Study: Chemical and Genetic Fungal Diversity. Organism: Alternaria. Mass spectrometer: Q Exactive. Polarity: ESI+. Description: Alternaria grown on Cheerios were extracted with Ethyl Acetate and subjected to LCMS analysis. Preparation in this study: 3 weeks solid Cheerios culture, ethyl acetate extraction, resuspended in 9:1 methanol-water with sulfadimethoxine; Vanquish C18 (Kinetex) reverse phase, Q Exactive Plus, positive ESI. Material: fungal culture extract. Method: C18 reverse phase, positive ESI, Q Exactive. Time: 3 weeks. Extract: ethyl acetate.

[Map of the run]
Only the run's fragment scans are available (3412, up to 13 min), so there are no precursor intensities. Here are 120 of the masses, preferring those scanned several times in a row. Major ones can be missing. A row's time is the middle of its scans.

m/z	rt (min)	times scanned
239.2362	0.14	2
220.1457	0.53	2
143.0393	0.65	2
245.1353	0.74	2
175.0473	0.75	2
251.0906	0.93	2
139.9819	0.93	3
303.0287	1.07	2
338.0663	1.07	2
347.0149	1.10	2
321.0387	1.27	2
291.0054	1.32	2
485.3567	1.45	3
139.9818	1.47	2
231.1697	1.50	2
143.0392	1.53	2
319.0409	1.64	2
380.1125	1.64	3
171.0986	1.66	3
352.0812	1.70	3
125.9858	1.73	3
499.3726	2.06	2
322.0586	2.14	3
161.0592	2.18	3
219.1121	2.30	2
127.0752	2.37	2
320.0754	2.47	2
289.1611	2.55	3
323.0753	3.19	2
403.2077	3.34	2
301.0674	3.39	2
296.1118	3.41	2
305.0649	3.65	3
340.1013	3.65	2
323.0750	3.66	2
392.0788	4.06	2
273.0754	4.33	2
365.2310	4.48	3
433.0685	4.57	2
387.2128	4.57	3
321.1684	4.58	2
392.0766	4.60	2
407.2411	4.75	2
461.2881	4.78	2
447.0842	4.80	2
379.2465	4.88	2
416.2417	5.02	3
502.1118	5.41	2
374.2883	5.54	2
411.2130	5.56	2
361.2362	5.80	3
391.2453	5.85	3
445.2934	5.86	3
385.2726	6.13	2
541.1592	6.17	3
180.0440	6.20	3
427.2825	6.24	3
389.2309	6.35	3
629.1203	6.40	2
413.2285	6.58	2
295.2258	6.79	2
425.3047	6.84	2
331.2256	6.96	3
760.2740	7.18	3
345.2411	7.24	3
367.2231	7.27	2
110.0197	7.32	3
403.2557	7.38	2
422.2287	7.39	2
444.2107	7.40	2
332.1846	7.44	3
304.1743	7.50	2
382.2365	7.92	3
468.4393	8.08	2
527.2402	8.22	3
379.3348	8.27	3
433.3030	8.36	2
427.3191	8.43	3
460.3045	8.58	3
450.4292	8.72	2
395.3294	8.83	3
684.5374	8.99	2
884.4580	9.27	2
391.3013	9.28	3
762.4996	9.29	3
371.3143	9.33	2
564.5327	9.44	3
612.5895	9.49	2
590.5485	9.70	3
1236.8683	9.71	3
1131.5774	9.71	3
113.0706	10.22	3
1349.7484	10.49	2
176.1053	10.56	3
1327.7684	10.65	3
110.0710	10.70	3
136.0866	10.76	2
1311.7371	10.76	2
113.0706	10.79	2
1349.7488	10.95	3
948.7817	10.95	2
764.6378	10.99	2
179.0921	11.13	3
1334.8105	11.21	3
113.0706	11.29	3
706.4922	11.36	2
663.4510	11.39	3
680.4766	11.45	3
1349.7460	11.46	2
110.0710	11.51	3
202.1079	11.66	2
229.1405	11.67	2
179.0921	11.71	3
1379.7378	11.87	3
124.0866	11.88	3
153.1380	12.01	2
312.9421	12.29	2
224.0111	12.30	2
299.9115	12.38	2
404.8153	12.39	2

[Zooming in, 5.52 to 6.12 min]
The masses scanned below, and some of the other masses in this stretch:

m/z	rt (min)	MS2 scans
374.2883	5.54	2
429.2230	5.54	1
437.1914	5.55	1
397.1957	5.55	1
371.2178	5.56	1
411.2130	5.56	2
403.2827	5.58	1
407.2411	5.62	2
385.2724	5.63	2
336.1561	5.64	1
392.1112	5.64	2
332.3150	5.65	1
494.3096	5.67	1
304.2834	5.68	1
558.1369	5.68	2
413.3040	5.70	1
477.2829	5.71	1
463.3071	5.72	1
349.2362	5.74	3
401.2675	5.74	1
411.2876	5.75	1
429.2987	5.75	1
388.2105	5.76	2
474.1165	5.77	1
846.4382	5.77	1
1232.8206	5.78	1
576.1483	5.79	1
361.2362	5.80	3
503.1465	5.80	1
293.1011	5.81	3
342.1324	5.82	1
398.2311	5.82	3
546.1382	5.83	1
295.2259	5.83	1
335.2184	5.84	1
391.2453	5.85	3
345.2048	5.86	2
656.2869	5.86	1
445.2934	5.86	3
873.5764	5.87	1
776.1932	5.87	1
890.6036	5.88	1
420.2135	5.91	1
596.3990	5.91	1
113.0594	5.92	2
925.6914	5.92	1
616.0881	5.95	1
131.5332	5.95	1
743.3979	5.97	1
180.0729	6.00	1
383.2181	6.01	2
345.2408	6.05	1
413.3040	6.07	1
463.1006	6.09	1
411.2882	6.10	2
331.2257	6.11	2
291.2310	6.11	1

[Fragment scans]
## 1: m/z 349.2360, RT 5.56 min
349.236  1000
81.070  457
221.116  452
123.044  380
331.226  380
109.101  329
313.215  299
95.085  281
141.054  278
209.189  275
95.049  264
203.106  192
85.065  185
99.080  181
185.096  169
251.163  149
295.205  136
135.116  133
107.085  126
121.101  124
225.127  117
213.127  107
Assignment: C21H33O4+; most likely C21H32O4 as [M+H]+. No structure assigned.
Annotated peaks:
  81.070 = C6H9+
  85.065 = C5H9O+
  95.049 = C6H7O+
  95.085 = C7H11+
  99.080 = C6H11O+
  107.085 = C8H11+
  109.101 = C8H13+
  121.101 = C9H13+
  123.044 = C7H7O2+
  135.116 = C10H15+
  141.054 = C7H9O3+
  185.096 = C13H13O+
  203.106 = C13H15O2+
  209.189 = C14H25O+
  221.116 = C13H17O3+
  251.163 = C15H23O3+ loss of C6H10O
  295.205 = C21H27O+ loss of 3 H2O
  313.215 = C21H29O2+ loss of 2 H2O
  331.226 = C21H31O3+ loss of H2O
  349.236 = C21H33O4+ (precursor)

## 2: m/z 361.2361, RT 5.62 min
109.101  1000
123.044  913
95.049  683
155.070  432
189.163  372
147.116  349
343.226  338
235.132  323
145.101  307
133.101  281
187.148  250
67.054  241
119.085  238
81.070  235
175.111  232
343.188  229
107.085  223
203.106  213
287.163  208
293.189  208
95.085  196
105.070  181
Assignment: Composition C22H33O4+; not identified further.
Annotated peaks:
  67.054 = C5H7+
  81.070 = C6H9+
  95.049 = C6H7O+
  95.085 = C7H11+
  105.070 = C8H9+
  107.085 = C8H11+
  109.101 = C8H13+
  119.085 = C9H11+
  123.044 = C7H7O2+
  133.101 = C10H13+
  145.101 = C11H13+
  147.116 = C11H15+
  155.070 = C8H11O3+
  175.111 = C12H15O+
  187.148 = C14H19+
  189.163 = C14H21+
  203.106 = C13H15O2+
  235.132 = C14H19O3+
  287.163 = C18H23O3+ loss of C4H10O
  293.189 = C21H25O+
  343.226 = C22H31O3+ loss of H2O

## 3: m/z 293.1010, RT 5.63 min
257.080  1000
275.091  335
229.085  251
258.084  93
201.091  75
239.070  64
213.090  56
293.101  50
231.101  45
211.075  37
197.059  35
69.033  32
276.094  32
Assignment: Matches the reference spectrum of Altenuene. Formula C15H16O6, ion [M+H]+, structure COc1cc(O)c2c(c1)C1=CC(O)C(O)CC1(C)OC2=O.
Annotated peaks:
  69.033 = C4H5O+
  197.059 = C13H9O2+
  201.091 = C13H13O2+ loss of C2H4O4
  211.075 = C14H11O2+
  213.090 = C14H13O2+ loss of CH4O4
  229.085 = C14H13O3+ loss of CH2O2 + H2O
  231.101 = C14H15O3+ loss of CH2O3
  239.070 = C15H11O3+ loss of 3 H2O
  257.080 = C15H13O4+ loss of 2 H2O
  275.091 = C15H15O5+ loss of H2O
  293.101 = C15H17O6+ (precursor)

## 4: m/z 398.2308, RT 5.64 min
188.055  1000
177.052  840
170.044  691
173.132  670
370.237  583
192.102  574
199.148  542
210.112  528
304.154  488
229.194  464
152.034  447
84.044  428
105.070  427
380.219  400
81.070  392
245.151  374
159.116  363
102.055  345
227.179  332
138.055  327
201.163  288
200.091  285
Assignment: Mass differences fit H2O to 380.219, CO to 370.237. Small ions: 173.132 C13H17+, 170.044 C7H8NO4+, 159.116 C12H15+, 138.055 C7H8NO2+, 105.070 C8H9+, 102.055 C4H8NO2+, 84.044 C4H6NO+, 81.070 C6H9+.

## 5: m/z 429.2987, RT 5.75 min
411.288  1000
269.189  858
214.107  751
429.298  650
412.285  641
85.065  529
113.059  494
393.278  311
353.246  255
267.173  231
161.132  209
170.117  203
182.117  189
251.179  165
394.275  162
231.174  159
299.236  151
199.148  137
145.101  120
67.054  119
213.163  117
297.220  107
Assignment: C27H41O4+; most likely C27H40O4 as [M+H]+. No structure assigned. Class: Steroids and steroid derivatives.
Annotated peaks:
  67.054 = C5H7+
  85.065 = C5H9O+
  113.059 = C6H9O2+
  145.101 = C11H13+
  161.132 = C12H17+
  199.148 = C15H19+
  213.163 = C16H21+
  231.174 = C16H23O+
  251.179 = C19H23+
  267.173 = C19H23O+
  269.189 = C19H25O+
  297.220 = C21H29O+
  299.236 = C21H31O+
  353.246 = C24H33O2+ loss of C3H8O2
  393.278 = C27H37O2+ loss of 2 H2O
  411.288 = C27H39O3+ loss of H2O
  429.298 = C27H41O4+ (precursor)

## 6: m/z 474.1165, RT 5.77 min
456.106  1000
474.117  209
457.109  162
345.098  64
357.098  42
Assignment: Mass differences fit H2O to 456.106. Ranked ion formulas (unconfirmed): C26H20NO8+ 0.87.

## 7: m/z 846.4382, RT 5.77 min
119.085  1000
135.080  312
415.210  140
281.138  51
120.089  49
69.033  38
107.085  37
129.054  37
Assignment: [2M+NH4]+ of C24H30O6; a weak lead is Dimethyldibenzylidene sorbitol, Cc1ccc(C2OC3COC(c4ccc(C)c(C)c4)OC3C(C(O)CO)O2)cc1C or something close to it. Another ion of the same compound would help confirm this.
Annotated peaks:
  119.085 = C9H11+
  135.080 = C9H11O+
  281.138 = C15H21O5+
  415.210 = C24H31O6+

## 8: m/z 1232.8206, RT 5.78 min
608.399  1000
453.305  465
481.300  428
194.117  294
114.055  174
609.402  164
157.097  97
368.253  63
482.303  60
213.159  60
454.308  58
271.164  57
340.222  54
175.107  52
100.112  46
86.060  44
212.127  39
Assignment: C62H110N11O14+; most likely C31H53N5O7 as [2M+NH4]+. No structure assigned. Class: Peptidomimetics. Another ion of the same compound would help confirm this.
Annotated peaks:
  86.060 = C4H8NO+
  100.112 = C6H14N+
  114.055 = C5H8NO2+
  157.097 = C7H13N2O2+
  175.107 = C7H15N2O3+
  194.117 = C11H16NO2+
  213.159 = C11H21N2O2+
  271.164 = C13H23N2O4+
  340.222 = C17H30N3O4+
  368.253 = C19H34N3O4+

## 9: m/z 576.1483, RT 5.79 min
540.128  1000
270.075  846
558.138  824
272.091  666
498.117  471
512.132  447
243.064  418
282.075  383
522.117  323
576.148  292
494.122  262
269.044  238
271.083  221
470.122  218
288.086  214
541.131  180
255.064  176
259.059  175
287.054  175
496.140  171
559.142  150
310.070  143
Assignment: Ion formula probably C30H26NO11+.
Annotated peaks:
  243.064 = C14H11O4+
  255.064 = C15H11O4+
  259.059 = C14H11O5+
  269.044 = C15H9O5+
  270.075 = C15H12NO4+
  271.083 = C15H13NO4+•
  272.091 = C15H14NO4+
  282.075 = C16H12NO4+
  287.054 = C15H11O6+
  288.086 = C15H14NO5+
  310.070 = C17H12NO5+
  470.122 = C27H20NO7+
  494.122 = C29H20NO7+
  498.117 = C28H20NO8+ loss of C2H6O3
  512.132 = C29H22NO8+ loss of CH2O2 + H2O
  522.117 = C30H20NO8+ loss of 3 H2O
  540.128 = C30H22NO9+ loss of 2 H2O
  558.138 = C30H24NO10+ loss of H2O
  576.148 = C30H26NO11+ (precursor)

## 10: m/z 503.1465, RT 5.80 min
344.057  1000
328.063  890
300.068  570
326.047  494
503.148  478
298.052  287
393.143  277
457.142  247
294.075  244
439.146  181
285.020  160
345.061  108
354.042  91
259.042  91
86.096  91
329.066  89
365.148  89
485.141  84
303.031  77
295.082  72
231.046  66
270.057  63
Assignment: Mass differences fit CH2O2 to 457.142, C8H13NO5 to 300.068. Small ions: 86.096 C5H12N+.

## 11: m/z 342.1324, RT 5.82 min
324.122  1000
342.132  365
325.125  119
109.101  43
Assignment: C19H20NO5+; most likely C19H19NO5 as [M+H]+. No structure assigned.
Annotated peaks:
  109.101 = C8H13+
  324.122 = C19H18NO4+ loss of H2O
  342.132 = C19H20NO5+ (precursor)

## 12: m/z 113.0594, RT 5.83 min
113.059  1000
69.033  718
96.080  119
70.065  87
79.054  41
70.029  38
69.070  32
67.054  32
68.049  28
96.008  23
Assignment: Small ions: 79.054 C6H7+, 70.029 C3H4NO+, 69.033 C4H5O+.

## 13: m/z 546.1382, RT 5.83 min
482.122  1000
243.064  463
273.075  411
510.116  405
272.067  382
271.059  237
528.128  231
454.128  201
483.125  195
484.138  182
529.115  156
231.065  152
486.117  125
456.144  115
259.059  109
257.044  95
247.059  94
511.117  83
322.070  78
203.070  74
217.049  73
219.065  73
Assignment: C29H24NO10+; most likely C29H23NO10 as [M+H]+. No structure assigned.
Annotated peaks:
  203.070 = C12H11O3+
  217.049 = C12H9O4+
  219.065 = C12H11O4+
  231.065 = C13H11O4+
  243.064 = C14H11O4+
  247.059 = C13H11O5+
  257.044 = C14H9O5+
  259.059 = C14H11O5+
  271.059 = C15H11O5+
  272.067 = C15H12O5+•
  273.075 = C15H13O5+
  322.070 = C18H12NO5+
  454.128 = C27H20NO6+ loss of C2H4O4
  456.144 = C27H22NO6+ loss of C2H2O4
  482.122 = C28H20NO7+ loss of CH2O2 + H2O
  484.138 = C28H22NO7+ loss of CH2O3
  486.117 = C27H20NO8+ loss of C2H4O2
  510.116 = C29H20NO8+ loss of 2 H2O
  528.128 = C29H22NO9+ loss of H2O

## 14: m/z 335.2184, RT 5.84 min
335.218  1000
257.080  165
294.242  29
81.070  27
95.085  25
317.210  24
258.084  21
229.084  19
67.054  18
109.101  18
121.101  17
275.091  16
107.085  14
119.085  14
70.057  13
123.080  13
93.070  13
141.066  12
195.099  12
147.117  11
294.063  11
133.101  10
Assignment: Composition C18H32NaO4+; not identified further. A better scan would help confirm this.

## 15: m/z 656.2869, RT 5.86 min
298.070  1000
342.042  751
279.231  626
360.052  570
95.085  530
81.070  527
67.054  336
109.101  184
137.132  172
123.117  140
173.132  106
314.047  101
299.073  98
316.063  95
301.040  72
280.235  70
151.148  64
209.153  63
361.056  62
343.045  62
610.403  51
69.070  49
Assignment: Small ions: 173.132 C13H17+, 151.148 C11H19+, 137.132 C10H17+, 123.117 C9H15+, 109.101 C8H13+, 95.085 C7H11+, 81.070 C6H9+, 67.054 C5H7+. Ranked ion formulas (unconfirmed): C29H47NNaO14+ 0.21; C31H46NO14+ 0.09.

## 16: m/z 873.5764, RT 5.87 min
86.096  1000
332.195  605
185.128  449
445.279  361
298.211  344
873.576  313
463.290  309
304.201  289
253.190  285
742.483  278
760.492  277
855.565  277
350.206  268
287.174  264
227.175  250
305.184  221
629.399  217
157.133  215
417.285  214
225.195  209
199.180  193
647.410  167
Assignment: Mass differences fit H2O to 855.565. Small ions: 157.133 C8H17N2O+, 86.096 C5H12N+.

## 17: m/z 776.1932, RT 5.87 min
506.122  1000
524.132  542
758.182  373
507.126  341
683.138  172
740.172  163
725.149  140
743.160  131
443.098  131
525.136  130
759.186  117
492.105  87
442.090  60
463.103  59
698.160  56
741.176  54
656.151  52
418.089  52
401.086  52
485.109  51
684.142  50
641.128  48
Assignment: Mass differences fit H2O to 758.182, 2 H2O to 740.172.

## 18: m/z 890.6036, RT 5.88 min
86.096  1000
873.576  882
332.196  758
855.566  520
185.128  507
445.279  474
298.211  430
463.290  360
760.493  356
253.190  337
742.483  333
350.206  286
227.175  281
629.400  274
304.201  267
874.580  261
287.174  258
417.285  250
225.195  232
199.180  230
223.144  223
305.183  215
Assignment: Mass differences fit NH3 to 873.576, H2O + NH3 to 855.566. Small ions: 86.096 C5H12N+.

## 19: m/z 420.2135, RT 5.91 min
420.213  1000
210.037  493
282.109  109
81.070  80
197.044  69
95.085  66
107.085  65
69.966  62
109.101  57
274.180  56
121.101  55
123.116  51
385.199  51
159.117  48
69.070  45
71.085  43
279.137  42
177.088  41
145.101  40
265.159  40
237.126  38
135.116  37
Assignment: C24H31NNaO4+; most likely C24H31NO4 as [M+Na]+. No structure assigned. Another ion of the same compound would help confirm this.
Annotated peaks:
  69.070 = C5H9+
  71.085 = C5H11+
  81.070 = C6H9+
  95.085 = C7H11+
  107.085 = C8H11+
  109.101 = C8H13+
  121.101 = C9H13+
  123.116 = C9H15+
  135.116 = C10H15+
  145.101 = C11H13+
  159.117 = C12H15+
  177.088 = C9H14NaO2+
  197.044 = C10H8NNaO2+•
  237.126 = C17H17O+
  265.159 = C19H21O+
  274.180 = C17H24NO2+
  279.137 = C19H19O2+
  282.109 = C15H17NNaO3+
  420.213 = C24H31NNaO4+ (precursor)

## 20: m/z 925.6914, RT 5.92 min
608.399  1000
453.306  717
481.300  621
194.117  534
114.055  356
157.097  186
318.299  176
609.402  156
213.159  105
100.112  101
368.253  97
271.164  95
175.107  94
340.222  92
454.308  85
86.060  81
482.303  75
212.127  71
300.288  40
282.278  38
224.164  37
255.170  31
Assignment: Small ions: 157.097 C7H13N2O2+, 114.055 C5H8NO2+, 100.112 C6H14N+, 86.060 C4H8NO+.

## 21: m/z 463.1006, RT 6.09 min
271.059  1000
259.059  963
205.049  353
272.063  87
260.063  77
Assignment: Ranked ion formulas (unconfirmed): C17H23N2O11S+ 0.10.

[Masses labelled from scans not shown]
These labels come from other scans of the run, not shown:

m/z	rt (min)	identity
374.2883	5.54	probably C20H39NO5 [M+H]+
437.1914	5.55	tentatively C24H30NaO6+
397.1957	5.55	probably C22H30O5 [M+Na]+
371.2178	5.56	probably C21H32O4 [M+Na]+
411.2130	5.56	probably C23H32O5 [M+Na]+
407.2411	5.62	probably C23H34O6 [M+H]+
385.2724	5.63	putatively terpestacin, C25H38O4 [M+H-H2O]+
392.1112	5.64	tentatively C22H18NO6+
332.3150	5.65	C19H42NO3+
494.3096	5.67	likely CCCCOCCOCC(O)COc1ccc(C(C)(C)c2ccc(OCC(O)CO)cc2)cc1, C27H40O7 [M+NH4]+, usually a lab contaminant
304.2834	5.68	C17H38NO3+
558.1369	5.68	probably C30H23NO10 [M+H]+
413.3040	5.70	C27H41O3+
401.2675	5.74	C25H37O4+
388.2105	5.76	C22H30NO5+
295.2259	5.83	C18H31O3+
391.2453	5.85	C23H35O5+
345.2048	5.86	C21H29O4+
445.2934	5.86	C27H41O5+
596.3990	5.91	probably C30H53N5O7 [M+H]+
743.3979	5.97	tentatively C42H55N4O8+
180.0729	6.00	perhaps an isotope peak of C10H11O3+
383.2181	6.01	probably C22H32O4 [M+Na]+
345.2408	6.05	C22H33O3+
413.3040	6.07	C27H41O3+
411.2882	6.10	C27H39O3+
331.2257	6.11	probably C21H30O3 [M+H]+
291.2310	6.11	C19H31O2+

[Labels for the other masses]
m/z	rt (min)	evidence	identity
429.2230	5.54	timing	probably [M+Na]+ of the molecule that gives 407.2411 (C23H34O6)
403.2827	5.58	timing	probably [M+H]+ of the molecule that gives 385.2724 (putatively terpestacin)
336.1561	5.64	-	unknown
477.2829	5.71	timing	probably [M+H]+ of the molecule that gives 494.3096 (C27H40O7), usually a lab contaminant
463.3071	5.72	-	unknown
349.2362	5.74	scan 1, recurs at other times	probably C21H32O4 [M+H]+ (perhaps background, or a peak's tail)
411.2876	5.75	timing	probably [M+H-H2O]+ of the molecule that gives 429.2987 (C27H40O4)
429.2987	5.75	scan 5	probably C27H40O4 [M+H]+
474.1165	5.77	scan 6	unknown
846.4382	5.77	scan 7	tentatively Dimethyldibenzylidene sorbitol or an isomer, C24H30O6 [2M+NH4]+
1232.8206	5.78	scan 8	probably C31H53N5O7 [2M+NH4]+
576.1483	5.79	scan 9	tentatively C30H26NO11+
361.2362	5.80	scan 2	C22H33O4+
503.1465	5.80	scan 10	unknown
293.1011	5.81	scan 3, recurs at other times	putatively Altenuene, C15H16O6 [M+H]+ (perhaps background, or a peak's tail)
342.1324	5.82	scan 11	probably C19H19NO5 [M+H]+
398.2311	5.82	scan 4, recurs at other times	unknown (perhaps background, or a peak's tail)
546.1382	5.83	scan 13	probably C29H23NO10 [M+H]+
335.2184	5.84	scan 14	probably C18H32NaO4+
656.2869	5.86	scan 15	unknown
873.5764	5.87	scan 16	unknown
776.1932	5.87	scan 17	unknown
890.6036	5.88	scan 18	unknown
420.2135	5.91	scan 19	probably C24H31NO4 [M+Na]+
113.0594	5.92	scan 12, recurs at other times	unknown (perhaps background, or a peak's tail)
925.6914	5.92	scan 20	unknown
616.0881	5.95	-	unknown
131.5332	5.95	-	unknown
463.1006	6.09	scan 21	unknown

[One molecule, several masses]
- At 5.62 min, 2 masses probably come from one molecule, C23H34O6: 407.2411 [M+H]+ and 429.2230 [M+Na]+.
- At 5.63 min, 2 masses probably come from one molecule, putatively terpestacin (C25H38O4): 385.2724 [M+H-H2O]+ and 403.2827 [M+H]+.
- At 5.67 min, 2 masses probably come from one molecule, likely CCCCOCCOCC(O)COc1ccc(C(C)(C)c2ccc(OCC(O)CO)cc2)cc1 (C27H40O7), usually a lab contaminant: 494.3096 [M+NH4]+ and 477.2829 [M+H]+.
- At 5.75 min, 2 masses probably come from one molecule, C27H40O4: 429.2987 [M+H]+ and 411.2876 [M+H-H2O]+.